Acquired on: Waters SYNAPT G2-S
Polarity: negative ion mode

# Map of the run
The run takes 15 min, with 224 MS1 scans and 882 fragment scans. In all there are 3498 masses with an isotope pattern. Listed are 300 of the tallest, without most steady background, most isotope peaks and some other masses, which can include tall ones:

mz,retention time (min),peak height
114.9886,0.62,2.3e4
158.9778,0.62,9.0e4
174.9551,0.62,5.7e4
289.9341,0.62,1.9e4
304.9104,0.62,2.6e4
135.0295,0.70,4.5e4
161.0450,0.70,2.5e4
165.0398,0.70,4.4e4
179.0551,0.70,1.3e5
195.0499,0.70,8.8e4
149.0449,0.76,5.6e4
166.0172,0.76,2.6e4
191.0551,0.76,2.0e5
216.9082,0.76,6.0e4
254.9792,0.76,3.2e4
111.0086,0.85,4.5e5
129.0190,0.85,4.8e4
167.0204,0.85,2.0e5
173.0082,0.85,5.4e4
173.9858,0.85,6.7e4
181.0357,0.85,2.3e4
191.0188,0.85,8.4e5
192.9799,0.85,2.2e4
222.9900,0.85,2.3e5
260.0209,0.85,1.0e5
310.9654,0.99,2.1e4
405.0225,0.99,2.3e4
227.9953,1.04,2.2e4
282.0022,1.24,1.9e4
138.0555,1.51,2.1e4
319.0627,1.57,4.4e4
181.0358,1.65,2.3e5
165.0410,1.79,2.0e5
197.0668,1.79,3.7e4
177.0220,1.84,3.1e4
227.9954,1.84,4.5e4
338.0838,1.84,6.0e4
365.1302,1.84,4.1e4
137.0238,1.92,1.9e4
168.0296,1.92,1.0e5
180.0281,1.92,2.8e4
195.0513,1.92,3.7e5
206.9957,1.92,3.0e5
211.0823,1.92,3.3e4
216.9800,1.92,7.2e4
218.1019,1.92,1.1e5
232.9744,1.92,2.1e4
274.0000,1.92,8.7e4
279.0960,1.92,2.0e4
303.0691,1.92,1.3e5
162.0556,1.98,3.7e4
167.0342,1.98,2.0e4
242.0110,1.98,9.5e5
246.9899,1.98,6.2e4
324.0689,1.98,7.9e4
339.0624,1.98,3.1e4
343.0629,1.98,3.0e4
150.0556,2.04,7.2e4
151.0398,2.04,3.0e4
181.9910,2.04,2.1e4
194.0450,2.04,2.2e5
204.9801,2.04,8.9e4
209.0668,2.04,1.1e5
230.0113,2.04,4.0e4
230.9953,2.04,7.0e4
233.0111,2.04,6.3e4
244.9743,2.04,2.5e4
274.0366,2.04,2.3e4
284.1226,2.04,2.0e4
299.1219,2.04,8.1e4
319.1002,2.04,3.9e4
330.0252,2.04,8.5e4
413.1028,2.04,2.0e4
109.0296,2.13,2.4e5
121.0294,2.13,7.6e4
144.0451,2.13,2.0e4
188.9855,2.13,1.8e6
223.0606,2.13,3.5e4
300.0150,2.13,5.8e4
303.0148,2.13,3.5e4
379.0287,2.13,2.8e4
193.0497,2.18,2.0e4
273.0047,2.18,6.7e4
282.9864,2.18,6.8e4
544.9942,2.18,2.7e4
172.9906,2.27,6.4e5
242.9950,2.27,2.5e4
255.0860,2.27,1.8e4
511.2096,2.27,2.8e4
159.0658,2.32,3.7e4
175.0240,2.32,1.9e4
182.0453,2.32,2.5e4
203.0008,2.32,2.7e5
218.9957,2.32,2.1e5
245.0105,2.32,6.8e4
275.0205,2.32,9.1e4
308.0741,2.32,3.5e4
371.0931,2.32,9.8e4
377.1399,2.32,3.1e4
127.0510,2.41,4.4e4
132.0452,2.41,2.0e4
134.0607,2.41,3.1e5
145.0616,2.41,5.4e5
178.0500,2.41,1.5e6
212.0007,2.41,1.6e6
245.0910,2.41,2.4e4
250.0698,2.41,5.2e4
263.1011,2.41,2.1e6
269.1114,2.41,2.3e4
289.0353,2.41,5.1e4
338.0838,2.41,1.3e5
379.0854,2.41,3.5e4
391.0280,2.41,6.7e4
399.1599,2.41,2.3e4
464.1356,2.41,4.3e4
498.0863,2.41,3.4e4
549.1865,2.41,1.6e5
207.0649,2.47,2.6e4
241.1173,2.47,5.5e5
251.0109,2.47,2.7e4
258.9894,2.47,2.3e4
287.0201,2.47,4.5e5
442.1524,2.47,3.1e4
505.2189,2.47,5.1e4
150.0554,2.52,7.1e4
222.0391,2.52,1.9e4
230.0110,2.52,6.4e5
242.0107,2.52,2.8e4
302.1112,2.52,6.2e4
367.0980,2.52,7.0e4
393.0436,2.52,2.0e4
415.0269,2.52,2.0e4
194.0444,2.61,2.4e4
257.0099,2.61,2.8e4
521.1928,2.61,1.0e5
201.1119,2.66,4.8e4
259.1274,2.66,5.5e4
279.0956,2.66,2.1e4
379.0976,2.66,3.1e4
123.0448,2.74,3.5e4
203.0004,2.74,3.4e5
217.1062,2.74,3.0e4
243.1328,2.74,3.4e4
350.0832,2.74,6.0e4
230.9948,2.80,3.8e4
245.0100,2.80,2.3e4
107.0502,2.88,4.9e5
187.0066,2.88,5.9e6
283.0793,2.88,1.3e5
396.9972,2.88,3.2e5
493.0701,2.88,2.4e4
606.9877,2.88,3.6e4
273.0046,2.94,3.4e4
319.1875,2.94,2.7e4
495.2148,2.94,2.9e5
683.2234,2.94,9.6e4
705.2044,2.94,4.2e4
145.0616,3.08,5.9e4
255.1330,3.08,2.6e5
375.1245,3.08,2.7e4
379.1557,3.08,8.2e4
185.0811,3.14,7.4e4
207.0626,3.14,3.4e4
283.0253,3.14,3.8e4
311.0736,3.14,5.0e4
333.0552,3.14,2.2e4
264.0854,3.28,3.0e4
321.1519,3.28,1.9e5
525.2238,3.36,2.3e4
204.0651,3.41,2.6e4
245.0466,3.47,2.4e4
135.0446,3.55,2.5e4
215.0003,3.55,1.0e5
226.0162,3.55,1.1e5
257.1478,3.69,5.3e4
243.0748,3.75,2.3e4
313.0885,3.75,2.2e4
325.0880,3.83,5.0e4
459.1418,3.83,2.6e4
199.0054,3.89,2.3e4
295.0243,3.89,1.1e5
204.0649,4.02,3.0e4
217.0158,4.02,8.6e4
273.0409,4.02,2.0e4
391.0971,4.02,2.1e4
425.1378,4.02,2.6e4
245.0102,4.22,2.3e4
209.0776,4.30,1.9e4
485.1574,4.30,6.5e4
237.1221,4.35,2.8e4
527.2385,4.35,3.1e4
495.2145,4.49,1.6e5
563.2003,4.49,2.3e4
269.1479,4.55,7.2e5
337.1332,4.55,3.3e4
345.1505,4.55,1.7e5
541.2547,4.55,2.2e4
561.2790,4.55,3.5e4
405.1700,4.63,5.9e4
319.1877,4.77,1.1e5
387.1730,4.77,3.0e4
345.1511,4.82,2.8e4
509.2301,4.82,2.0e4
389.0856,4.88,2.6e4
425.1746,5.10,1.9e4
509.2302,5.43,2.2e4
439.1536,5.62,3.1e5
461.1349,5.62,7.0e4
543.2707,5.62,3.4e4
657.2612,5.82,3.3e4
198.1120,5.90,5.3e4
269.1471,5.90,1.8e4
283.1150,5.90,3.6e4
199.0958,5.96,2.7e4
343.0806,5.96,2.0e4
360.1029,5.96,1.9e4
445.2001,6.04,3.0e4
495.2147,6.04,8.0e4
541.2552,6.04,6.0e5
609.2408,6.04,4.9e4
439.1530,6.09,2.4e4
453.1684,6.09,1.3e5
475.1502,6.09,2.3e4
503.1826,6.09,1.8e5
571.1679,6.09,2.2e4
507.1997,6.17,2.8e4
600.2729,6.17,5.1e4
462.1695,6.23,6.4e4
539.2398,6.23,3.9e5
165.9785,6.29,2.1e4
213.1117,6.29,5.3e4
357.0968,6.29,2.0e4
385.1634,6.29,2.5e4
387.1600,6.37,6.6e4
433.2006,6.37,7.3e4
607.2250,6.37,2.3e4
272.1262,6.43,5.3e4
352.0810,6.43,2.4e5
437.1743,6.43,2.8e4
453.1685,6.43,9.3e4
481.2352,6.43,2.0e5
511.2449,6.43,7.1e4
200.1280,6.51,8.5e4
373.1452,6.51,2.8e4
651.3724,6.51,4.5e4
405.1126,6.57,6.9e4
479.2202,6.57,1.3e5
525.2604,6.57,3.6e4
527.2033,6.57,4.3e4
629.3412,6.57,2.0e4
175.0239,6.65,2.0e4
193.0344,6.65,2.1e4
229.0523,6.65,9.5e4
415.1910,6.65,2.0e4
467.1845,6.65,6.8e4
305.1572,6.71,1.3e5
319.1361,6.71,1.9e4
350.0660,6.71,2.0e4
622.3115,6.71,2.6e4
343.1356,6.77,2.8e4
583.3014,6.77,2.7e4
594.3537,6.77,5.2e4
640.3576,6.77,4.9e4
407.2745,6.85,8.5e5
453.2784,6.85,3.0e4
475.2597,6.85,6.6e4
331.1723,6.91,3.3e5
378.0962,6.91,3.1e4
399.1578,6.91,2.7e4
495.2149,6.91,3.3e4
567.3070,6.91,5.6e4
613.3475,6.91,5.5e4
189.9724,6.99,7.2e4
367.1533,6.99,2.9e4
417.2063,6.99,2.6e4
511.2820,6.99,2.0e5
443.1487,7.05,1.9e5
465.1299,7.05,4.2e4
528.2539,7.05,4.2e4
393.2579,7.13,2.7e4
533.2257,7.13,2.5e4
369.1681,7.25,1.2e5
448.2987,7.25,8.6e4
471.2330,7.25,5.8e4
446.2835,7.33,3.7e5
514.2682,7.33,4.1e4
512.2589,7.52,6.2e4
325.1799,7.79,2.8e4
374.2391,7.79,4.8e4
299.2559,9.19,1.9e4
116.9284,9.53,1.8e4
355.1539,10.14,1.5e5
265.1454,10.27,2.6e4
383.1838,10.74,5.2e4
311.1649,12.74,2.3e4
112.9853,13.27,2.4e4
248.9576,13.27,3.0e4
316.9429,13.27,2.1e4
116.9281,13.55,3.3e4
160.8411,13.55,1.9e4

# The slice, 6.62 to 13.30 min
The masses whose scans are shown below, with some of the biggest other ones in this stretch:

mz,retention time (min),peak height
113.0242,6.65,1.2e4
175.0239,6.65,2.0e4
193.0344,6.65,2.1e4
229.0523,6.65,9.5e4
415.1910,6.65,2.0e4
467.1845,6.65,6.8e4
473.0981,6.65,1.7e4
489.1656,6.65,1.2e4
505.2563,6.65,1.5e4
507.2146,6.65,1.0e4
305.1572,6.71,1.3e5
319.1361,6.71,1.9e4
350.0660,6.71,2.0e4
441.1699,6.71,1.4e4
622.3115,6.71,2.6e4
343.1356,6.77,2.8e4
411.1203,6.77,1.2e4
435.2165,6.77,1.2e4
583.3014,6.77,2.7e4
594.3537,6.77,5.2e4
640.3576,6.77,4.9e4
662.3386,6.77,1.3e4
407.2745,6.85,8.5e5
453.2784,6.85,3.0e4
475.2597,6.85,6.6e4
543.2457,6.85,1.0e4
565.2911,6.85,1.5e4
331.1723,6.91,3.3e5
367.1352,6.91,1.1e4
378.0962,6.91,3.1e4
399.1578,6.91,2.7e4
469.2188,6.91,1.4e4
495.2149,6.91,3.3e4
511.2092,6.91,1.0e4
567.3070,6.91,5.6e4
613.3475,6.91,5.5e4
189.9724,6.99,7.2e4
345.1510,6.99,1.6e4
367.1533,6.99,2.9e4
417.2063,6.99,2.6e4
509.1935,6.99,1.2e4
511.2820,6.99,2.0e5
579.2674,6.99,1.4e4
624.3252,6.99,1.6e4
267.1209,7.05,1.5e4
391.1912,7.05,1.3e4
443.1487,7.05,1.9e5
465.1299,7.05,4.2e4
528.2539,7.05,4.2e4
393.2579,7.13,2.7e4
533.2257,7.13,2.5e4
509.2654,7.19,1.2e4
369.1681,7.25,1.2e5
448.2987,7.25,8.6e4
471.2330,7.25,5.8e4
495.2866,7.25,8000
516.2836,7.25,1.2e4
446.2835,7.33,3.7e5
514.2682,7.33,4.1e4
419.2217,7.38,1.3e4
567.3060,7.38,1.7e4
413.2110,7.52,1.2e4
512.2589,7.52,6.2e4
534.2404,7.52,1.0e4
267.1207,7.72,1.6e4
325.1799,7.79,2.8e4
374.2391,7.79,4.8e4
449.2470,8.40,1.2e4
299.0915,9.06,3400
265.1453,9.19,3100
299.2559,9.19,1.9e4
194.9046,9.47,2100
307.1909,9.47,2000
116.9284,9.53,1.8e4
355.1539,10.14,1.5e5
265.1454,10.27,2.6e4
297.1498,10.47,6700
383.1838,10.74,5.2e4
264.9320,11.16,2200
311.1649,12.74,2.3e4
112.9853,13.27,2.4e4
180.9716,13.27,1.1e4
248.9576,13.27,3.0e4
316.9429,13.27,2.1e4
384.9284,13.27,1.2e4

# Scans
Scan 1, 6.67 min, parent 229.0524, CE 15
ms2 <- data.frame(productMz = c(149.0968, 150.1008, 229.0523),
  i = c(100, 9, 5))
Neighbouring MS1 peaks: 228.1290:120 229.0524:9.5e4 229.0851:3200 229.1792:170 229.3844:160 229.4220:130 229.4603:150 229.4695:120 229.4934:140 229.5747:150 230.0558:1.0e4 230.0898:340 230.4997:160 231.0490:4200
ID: C10H13O4S-; most likely C10H14O4S as [M-H]-. No structure assigned. (p = 0.93). Class: Organic sulfuric acids and derivatives. This scan alone may not settle the call.
Assigned peaks:
m/z 149.0968 C10H13O-
m/z 229.0523 C10H13O4S- (precursor)
Structure candidates for C10H14O4S [M-H]-, most likely first:
(2-methyl-5-propan-2-ylphenyl) hydrogen sulfate, Cc1ccc(C(C)C)cc1OS(=O)(=O)O, p=0.08
CC(C)(C)c1cccc(OS(=O)(=O)O)c1 (in silico), p=0.05
thymol sulfate, Cc1ccc(C(C)C)c(OS(=O)(=O)O)c1, p=0.03
other, p=0.84

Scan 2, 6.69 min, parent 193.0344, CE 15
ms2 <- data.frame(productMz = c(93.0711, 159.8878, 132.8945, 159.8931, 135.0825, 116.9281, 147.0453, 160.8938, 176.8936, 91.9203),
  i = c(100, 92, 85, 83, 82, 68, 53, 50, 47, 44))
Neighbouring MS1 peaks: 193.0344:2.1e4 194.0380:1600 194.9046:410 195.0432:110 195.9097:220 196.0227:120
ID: Ion formula probably C6H9O7-. This ion alone may not settle the call. Much of the strong signal is not assigned to this ion.

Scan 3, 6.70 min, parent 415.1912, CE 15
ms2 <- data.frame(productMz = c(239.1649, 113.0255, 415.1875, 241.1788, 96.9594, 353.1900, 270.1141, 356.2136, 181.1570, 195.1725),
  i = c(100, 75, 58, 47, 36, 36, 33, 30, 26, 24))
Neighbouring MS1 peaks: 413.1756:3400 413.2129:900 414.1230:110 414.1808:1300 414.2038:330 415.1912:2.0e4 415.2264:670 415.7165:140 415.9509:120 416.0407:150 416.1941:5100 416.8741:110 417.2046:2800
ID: Not annotated.

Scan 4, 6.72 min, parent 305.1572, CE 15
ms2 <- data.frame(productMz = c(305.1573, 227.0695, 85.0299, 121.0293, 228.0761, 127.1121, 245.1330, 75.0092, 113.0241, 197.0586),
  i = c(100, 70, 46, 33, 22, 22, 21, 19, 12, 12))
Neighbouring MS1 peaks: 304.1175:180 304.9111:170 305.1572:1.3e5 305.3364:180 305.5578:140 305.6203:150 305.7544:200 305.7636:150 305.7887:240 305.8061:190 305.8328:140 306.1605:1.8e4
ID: Unassigned.

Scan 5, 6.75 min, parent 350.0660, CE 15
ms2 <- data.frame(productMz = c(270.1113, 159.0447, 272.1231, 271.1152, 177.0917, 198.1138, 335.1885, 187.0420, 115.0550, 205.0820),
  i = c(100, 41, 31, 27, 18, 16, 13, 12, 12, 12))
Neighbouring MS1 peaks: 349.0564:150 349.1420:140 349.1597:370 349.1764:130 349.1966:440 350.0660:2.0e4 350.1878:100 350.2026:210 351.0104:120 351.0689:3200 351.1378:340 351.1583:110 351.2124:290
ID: Precursor loses SO3 to 270.1113.

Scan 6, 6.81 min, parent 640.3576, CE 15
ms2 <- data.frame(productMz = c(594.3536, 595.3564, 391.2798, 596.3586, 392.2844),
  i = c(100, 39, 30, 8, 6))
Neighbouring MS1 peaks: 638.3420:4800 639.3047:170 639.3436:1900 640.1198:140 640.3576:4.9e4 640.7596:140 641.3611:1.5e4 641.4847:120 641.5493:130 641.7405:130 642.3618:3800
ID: Precursor loses CH2O2 to 594.3536. Tentative formulas, best first: C35H50N3O8- 0.10.

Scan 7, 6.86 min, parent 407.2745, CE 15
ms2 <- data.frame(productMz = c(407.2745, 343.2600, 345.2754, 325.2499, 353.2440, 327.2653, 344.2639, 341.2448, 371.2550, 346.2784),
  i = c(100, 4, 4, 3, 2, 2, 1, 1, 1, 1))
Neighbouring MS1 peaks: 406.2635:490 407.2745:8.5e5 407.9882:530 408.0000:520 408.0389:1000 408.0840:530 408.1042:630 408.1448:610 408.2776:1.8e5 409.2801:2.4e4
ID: Precursor loses 2 H2O to 371.2550, 3 H2O to 353.2440, CH2O2 + H2O to 343.2600.

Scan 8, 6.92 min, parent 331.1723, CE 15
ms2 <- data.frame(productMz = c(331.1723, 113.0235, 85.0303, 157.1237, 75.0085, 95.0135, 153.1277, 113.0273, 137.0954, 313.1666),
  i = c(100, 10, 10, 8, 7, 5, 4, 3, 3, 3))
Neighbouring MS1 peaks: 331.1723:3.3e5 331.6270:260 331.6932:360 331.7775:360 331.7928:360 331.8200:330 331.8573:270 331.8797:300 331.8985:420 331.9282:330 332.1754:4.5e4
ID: Unassigned.

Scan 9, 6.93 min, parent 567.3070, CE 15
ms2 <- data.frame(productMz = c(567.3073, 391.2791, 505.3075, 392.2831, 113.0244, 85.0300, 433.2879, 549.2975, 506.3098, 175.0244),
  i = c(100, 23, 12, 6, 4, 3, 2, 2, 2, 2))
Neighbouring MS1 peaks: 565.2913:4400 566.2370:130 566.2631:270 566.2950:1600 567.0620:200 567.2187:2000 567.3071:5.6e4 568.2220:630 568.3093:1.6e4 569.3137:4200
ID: Precursor loses C6H8O6 to 391.2791. Tentative formulas, best first: C32H43N2O7- 0.64; C25H48N2O10P- 0.21. The first would be C32H44N2O7 as [M-H]-. If C32H43N2O7-: assigned product ions: 549.2975 C32H41N2O6-, 505.3075 C31H41N2O4-, 433.2879 C28H37N2O2-, 175.0244 C6H7O6-, 113.0244 C5H5O3-, 85.0300 C4H5O2-.

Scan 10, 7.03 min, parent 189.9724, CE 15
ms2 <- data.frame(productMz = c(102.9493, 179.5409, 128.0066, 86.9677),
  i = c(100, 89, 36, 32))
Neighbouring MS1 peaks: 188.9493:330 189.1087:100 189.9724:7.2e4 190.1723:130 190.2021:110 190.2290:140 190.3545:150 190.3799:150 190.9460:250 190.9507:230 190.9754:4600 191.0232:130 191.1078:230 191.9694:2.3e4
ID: Composition C6H5ClNO2S-; not identified further. This scan alone may not settle the call. Much of the strong signal is not assigned to this ion.

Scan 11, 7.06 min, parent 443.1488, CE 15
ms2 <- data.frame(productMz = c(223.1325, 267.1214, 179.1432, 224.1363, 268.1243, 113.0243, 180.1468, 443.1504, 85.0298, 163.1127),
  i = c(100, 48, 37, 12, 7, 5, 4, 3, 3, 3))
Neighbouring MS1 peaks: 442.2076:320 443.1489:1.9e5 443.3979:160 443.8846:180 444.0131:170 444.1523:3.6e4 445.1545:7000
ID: Tentative formulas, best first: C19H27N2O8S- 0.21.

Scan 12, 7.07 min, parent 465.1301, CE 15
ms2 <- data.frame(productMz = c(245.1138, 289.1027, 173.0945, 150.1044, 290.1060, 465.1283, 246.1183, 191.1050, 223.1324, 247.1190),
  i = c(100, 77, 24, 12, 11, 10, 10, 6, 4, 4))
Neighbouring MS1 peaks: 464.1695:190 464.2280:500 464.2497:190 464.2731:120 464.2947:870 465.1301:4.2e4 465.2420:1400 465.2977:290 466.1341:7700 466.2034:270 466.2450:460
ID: Tentative formulas, best first: C24H21N2O8- 0.11.

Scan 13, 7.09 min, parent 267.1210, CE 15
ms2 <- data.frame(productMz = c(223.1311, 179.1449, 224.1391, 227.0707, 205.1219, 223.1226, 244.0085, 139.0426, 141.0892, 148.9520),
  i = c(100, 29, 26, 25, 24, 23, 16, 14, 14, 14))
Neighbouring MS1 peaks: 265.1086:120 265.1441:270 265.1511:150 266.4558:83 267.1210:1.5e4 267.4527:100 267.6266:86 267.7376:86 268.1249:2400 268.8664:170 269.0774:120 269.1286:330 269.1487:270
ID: Ion formula probably C14H19O5-. This scan alone may not settle the call.

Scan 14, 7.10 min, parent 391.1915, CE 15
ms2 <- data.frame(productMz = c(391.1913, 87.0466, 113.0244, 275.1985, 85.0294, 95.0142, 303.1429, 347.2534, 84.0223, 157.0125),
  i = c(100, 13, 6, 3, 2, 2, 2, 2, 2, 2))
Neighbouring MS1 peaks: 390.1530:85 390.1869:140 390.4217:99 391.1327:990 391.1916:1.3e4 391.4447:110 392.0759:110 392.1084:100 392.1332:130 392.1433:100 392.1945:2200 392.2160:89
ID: No confident match or formula.

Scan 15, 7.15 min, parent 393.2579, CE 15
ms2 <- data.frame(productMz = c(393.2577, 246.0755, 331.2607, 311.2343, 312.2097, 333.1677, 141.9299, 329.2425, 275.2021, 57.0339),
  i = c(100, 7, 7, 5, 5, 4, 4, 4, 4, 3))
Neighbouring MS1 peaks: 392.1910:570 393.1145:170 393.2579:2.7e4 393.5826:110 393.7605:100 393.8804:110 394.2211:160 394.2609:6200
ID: Precursor loses CH2O2 + H2O to 329.2425.

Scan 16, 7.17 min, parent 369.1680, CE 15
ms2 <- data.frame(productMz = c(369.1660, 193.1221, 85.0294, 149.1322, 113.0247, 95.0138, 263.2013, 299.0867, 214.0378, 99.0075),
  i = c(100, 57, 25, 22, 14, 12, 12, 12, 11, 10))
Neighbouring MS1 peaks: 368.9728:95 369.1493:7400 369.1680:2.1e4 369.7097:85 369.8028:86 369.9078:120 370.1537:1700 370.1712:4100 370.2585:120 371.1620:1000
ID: Ion formula probably C22H25O5-. May be an in-source fragment. (p = 0.53).
Assigned peaks:
m/z 85.0294 C4H5O2-
m/z 95.0138 C5H3O2-
m/z 99.0075 C4H3O3-
m/z 113.0247 C5H5O3-
m/z 193.1221 C12H17O2-

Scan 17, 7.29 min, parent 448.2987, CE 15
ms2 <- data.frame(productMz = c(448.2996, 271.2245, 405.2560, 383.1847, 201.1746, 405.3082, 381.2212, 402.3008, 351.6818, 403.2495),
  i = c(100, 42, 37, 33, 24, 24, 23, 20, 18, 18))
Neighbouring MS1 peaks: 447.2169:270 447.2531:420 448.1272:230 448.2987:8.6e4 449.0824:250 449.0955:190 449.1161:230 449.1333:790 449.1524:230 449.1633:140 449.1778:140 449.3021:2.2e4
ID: Unknown.

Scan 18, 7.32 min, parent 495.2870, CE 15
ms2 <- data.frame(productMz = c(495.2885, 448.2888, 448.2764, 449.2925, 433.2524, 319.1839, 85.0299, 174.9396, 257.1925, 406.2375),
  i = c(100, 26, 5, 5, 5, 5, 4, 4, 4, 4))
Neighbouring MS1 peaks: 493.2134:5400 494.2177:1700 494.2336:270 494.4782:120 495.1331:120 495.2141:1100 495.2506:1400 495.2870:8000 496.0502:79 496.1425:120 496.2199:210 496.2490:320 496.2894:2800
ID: Tentative formulas, best first: C29H39N2O5- 0.16.

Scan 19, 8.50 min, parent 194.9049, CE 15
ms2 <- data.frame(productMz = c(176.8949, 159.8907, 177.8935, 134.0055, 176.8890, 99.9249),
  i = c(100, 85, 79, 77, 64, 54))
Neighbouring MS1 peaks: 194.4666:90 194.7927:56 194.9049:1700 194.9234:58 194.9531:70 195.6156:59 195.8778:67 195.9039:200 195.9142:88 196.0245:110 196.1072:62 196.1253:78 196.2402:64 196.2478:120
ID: Likely inorganic or metal-containing ion. This scan alone may not settle the call. (p = 0.78)

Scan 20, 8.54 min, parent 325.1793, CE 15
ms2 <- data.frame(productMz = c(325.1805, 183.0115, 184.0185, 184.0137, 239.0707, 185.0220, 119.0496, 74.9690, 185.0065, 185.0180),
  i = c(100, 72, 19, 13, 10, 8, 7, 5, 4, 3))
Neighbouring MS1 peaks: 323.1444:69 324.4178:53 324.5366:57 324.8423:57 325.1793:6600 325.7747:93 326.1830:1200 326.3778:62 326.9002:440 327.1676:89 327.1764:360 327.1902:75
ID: Likely iron adduct ion: FeC12H33N2O4-. (p = 0.54)

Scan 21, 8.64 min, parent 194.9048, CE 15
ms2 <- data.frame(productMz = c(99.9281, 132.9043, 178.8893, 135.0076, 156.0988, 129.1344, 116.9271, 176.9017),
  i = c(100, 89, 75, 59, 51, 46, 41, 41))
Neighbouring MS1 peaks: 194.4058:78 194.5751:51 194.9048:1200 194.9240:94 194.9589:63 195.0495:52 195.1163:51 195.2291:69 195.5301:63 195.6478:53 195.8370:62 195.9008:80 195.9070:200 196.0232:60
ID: Likely inorganic or metal-containing ion. This scan alone may not settle the call. (p = 0.78) The spectrum may be mixed.

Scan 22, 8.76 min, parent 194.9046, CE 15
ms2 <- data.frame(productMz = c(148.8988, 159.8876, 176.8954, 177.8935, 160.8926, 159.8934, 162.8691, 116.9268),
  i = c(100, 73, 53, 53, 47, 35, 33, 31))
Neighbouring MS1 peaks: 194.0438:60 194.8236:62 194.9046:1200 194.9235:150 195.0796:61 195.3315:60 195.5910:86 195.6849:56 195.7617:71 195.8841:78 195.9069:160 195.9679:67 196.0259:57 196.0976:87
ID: Likely inorganic or metal-containing ion. This scan alone may not settle the call. (p = 0.78) The spectrum may be mixed.

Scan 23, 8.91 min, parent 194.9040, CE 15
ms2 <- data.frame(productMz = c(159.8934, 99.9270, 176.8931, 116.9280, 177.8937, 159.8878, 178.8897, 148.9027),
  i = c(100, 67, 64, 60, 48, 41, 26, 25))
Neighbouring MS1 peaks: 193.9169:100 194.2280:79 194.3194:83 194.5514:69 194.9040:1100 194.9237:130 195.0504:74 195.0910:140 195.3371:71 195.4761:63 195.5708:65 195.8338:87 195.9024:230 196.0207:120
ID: Likely inorganic or metal-containing ion. This scan alone may not settle the call. (p = 0.76) The spectrum may be mixed.

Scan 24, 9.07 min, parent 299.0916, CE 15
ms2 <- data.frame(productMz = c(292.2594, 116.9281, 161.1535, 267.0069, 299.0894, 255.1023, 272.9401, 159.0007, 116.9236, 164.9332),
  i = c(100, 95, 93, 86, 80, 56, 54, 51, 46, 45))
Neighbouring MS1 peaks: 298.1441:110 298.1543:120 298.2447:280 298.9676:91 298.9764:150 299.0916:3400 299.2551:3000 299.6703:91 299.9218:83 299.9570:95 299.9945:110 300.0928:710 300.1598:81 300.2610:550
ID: Precursor loses CO2 to 255.1023. The spectrum may be mixed.

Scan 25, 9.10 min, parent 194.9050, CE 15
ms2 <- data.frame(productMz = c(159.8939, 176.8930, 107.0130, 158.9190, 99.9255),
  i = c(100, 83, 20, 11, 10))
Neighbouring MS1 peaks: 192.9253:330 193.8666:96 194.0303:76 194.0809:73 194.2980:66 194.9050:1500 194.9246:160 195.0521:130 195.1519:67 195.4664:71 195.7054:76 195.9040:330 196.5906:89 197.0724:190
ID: Likely iron adduct ion: FeC2H3O5S-. (p = 0.60) The spectrum may be mixed.

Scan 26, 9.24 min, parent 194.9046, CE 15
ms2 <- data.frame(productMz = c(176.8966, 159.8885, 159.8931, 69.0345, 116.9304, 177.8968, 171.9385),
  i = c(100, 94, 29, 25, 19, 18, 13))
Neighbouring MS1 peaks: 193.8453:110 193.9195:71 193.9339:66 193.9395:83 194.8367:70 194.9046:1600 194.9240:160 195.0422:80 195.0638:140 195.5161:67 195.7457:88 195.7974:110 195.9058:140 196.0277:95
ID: Likely inorganic or metal-containing ion. (p = 0.80) The spectrum may be mixed.

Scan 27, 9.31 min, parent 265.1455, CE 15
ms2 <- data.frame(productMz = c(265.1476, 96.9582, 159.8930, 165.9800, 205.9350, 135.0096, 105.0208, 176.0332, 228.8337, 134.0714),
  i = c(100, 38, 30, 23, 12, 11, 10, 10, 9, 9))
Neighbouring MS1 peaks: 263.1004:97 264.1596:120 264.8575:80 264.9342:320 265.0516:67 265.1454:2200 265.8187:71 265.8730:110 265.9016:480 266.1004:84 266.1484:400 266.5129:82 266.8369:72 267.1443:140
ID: Ion formula probably C12H25O4S-. This scan alone may not settle the call.

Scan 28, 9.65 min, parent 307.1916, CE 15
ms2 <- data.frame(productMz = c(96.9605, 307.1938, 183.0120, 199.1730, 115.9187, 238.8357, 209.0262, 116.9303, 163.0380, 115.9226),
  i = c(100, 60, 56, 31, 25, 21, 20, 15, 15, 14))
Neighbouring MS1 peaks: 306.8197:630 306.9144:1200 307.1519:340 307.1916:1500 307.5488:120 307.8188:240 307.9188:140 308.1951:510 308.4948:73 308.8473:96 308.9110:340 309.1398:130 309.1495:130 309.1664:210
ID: Ion formula probably C18H27O4-. This scan alone may not settle the call. Much of the strong signal is not assigned to this ion. The spectrum may be mixed.

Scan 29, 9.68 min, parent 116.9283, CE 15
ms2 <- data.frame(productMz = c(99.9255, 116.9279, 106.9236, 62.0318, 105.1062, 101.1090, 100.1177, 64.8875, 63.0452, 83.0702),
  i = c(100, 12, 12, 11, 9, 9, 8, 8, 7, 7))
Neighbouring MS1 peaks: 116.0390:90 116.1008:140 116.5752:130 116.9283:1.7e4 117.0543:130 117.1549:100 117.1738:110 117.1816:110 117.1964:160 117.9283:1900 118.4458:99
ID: Likely inorganic or metal-containing ion. This scan alone may not settle the call. (p = 0.72)

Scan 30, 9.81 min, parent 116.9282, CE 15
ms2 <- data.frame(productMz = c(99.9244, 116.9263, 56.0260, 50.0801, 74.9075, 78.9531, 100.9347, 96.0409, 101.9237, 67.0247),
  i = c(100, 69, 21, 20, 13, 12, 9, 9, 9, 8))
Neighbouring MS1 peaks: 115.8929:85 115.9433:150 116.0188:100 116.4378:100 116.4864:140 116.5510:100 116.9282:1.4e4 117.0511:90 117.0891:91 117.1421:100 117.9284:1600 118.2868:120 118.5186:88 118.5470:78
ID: Likely inorganic or metal-containing ion. This scan alone may not settle the call. (p = 0.74)

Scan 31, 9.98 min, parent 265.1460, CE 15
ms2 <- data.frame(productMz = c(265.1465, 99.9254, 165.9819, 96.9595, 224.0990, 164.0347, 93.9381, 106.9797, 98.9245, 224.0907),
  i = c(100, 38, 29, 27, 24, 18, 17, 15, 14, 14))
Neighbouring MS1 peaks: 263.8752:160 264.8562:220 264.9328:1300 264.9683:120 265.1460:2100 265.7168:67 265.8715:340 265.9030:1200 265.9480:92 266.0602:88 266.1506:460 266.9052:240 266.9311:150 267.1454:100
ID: Ion formula probably C12H25O4S-. This scan alone may not settle the call. Much of the strong signal is not assigned to this ion. The spectrum may be mixed.

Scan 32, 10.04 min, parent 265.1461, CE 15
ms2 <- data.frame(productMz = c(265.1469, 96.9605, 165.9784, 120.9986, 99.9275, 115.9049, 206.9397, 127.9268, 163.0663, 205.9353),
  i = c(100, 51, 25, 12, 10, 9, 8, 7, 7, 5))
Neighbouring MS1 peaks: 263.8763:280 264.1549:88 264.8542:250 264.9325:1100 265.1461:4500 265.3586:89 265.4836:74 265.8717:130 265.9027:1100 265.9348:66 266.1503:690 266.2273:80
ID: Ion formula probably C12H25O4S-. This scan alone may not settle the call.

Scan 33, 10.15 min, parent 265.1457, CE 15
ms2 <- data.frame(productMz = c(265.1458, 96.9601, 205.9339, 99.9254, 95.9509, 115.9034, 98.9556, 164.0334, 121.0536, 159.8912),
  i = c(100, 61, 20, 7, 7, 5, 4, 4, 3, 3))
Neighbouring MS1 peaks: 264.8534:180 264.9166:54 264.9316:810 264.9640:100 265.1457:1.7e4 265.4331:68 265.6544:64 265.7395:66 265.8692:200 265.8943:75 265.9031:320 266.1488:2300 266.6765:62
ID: C12H25O4S-; most likely C12H26O4S as [M-H]-. No structure assigned. (p = 0.91). Class: Organic sulfuric acids and derivatives. This scan alone may not settle the call.
Assigned peaks:
m/z 96.9601 HO4S-
m/z 265.1458 C12H25O4S- (precursor)
Structure candidates for C12H26O4S [M-H]-, most likely first:
Dodecyl sulfate, CCCCCCCCCCCCOS(=O)(=O)O, p=0.25
7-methylundecyl hydrogen sulfate, CCCCC(C)CCCCCCOS(=O)(=O)O, p=0.11
5-methylundecyl hydrogen sulfate, CCCCCCC(C)CCCCOS(=O)(=O)O, p=0.10
6-methylundecyl hydrogen sulfate, CCCCCC(C)CCCCCOS(=O)(=O)O, p=0.07
8-methylundecyl hydrogen sulfate, CCCC(C)CCCCCCCOS(=O)(=O)O, p=0.04
other, p=0.43

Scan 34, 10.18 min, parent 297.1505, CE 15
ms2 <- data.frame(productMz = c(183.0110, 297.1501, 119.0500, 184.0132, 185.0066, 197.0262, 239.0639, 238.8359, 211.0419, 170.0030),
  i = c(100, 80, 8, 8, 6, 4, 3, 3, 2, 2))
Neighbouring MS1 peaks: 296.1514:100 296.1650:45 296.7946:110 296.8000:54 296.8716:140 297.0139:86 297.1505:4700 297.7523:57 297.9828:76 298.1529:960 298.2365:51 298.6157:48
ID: Tentative formulas, best first: C16H22FO4- 0.69; C16H25O3S- 0.12. The first would be C16H23FO4 as [M-H]-. If C16H22FO4-: assigned ions: 197.0262 C9H6FO4-, 183.0110 C8H4FO4-, 119.0500 C8H7O-. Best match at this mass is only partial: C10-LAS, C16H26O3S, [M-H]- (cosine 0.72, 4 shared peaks).

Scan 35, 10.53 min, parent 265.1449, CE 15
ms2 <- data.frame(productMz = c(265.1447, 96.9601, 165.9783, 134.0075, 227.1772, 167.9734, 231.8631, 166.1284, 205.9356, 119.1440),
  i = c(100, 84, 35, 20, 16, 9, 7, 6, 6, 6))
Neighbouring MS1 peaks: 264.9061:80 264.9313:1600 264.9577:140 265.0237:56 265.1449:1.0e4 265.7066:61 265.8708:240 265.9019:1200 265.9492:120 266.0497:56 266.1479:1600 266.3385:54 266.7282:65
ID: Unknown.

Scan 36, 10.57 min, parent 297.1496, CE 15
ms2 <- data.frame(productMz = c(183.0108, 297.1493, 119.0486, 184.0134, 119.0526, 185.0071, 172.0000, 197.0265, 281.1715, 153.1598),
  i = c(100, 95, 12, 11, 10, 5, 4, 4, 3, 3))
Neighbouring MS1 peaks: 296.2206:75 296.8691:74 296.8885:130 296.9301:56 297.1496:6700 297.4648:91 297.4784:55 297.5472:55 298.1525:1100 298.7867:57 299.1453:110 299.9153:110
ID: Ion formula probably C19H21O3-. This scan alone may not settle the call. Much of the strong signal is not assigned to this ion.

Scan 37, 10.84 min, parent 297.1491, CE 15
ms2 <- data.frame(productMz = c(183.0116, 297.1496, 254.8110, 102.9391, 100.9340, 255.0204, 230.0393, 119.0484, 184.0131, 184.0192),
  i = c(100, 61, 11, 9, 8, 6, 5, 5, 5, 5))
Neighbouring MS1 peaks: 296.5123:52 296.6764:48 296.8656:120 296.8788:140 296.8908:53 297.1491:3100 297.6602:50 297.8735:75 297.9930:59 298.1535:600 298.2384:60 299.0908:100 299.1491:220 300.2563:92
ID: Ion formula probably C19H21O3-. This scan alone may not settle the call. Much of the strong signal is not assigned to this ion.

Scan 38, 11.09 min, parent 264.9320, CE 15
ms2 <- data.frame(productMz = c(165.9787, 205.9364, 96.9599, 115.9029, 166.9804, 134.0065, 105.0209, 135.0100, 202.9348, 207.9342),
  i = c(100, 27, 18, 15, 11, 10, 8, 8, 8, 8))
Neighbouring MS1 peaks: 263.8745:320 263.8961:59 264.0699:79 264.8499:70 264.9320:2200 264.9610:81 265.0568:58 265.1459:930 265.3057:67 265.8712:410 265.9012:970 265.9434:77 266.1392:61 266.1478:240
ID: Likely inorganic or metal-containing ion. (p = 0.80)

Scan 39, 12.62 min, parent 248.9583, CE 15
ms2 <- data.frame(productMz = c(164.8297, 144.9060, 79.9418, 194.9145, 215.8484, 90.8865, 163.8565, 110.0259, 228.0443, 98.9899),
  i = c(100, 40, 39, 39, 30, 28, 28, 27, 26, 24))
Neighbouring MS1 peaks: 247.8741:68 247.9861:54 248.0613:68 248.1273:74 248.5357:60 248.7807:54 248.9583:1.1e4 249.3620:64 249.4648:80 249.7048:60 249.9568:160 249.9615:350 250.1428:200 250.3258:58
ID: No annotation.

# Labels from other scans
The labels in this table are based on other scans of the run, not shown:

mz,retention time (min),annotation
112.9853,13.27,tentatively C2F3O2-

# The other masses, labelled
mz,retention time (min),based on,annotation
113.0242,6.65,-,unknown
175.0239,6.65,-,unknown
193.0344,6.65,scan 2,tentatively C6H9O7- (the spectrum may be mixed)
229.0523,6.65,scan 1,probably C10H14O4S [M-H]-
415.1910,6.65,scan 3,unknown
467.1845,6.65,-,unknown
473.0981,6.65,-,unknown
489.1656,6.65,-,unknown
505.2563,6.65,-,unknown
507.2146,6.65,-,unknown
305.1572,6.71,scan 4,unknown
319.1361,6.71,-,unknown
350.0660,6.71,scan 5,unknown
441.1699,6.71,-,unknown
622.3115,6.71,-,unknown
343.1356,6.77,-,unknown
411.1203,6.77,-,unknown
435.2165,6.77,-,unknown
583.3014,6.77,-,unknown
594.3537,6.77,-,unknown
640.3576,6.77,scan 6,unknown
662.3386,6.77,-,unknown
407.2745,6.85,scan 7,unknown
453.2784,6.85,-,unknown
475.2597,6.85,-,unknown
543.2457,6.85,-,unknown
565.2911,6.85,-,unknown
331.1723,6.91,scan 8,unknown
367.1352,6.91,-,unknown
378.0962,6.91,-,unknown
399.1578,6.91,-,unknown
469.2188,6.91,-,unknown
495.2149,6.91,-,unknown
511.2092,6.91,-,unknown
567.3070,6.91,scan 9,unknown
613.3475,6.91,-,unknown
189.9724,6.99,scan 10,probably C6H5ClNO2S- (the spectrum may be mixed)
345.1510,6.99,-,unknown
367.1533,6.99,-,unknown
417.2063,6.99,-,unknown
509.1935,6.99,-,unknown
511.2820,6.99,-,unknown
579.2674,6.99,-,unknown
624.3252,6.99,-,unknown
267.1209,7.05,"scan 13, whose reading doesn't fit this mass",unknown
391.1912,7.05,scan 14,unknown
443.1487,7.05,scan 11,unknown
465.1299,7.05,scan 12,unknown
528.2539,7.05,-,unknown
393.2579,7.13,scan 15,unknown
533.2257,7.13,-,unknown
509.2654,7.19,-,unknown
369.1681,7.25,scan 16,tentatively C22H25O5-
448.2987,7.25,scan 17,unknown
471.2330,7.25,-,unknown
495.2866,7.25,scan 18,unknown
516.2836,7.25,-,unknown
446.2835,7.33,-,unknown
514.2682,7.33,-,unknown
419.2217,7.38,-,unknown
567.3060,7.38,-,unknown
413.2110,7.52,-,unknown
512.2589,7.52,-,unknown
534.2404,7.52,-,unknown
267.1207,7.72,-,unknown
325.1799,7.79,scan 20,probably an iron adduct ion
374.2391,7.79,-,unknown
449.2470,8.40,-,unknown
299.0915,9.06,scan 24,unknown
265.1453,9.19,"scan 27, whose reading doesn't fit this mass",unknown
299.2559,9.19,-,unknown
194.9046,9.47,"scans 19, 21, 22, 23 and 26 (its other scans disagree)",probably an inorganic or metal-containing ion
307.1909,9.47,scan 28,tentatively C18H27O4- (the spectrum may be mixed)
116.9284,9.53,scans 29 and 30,probably an inorganic or metal-containing ion
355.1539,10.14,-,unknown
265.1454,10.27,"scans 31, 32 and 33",probably C12H26O4S [M-H]-
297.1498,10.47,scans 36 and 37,tentatively C19H21O3- (the spectrum may be mixed)
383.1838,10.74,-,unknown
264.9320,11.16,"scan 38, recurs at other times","probably an inorganic or metal-containing ion (perhaps background, or a peak's tail)"
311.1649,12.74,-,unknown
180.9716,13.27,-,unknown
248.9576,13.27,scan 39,unknown
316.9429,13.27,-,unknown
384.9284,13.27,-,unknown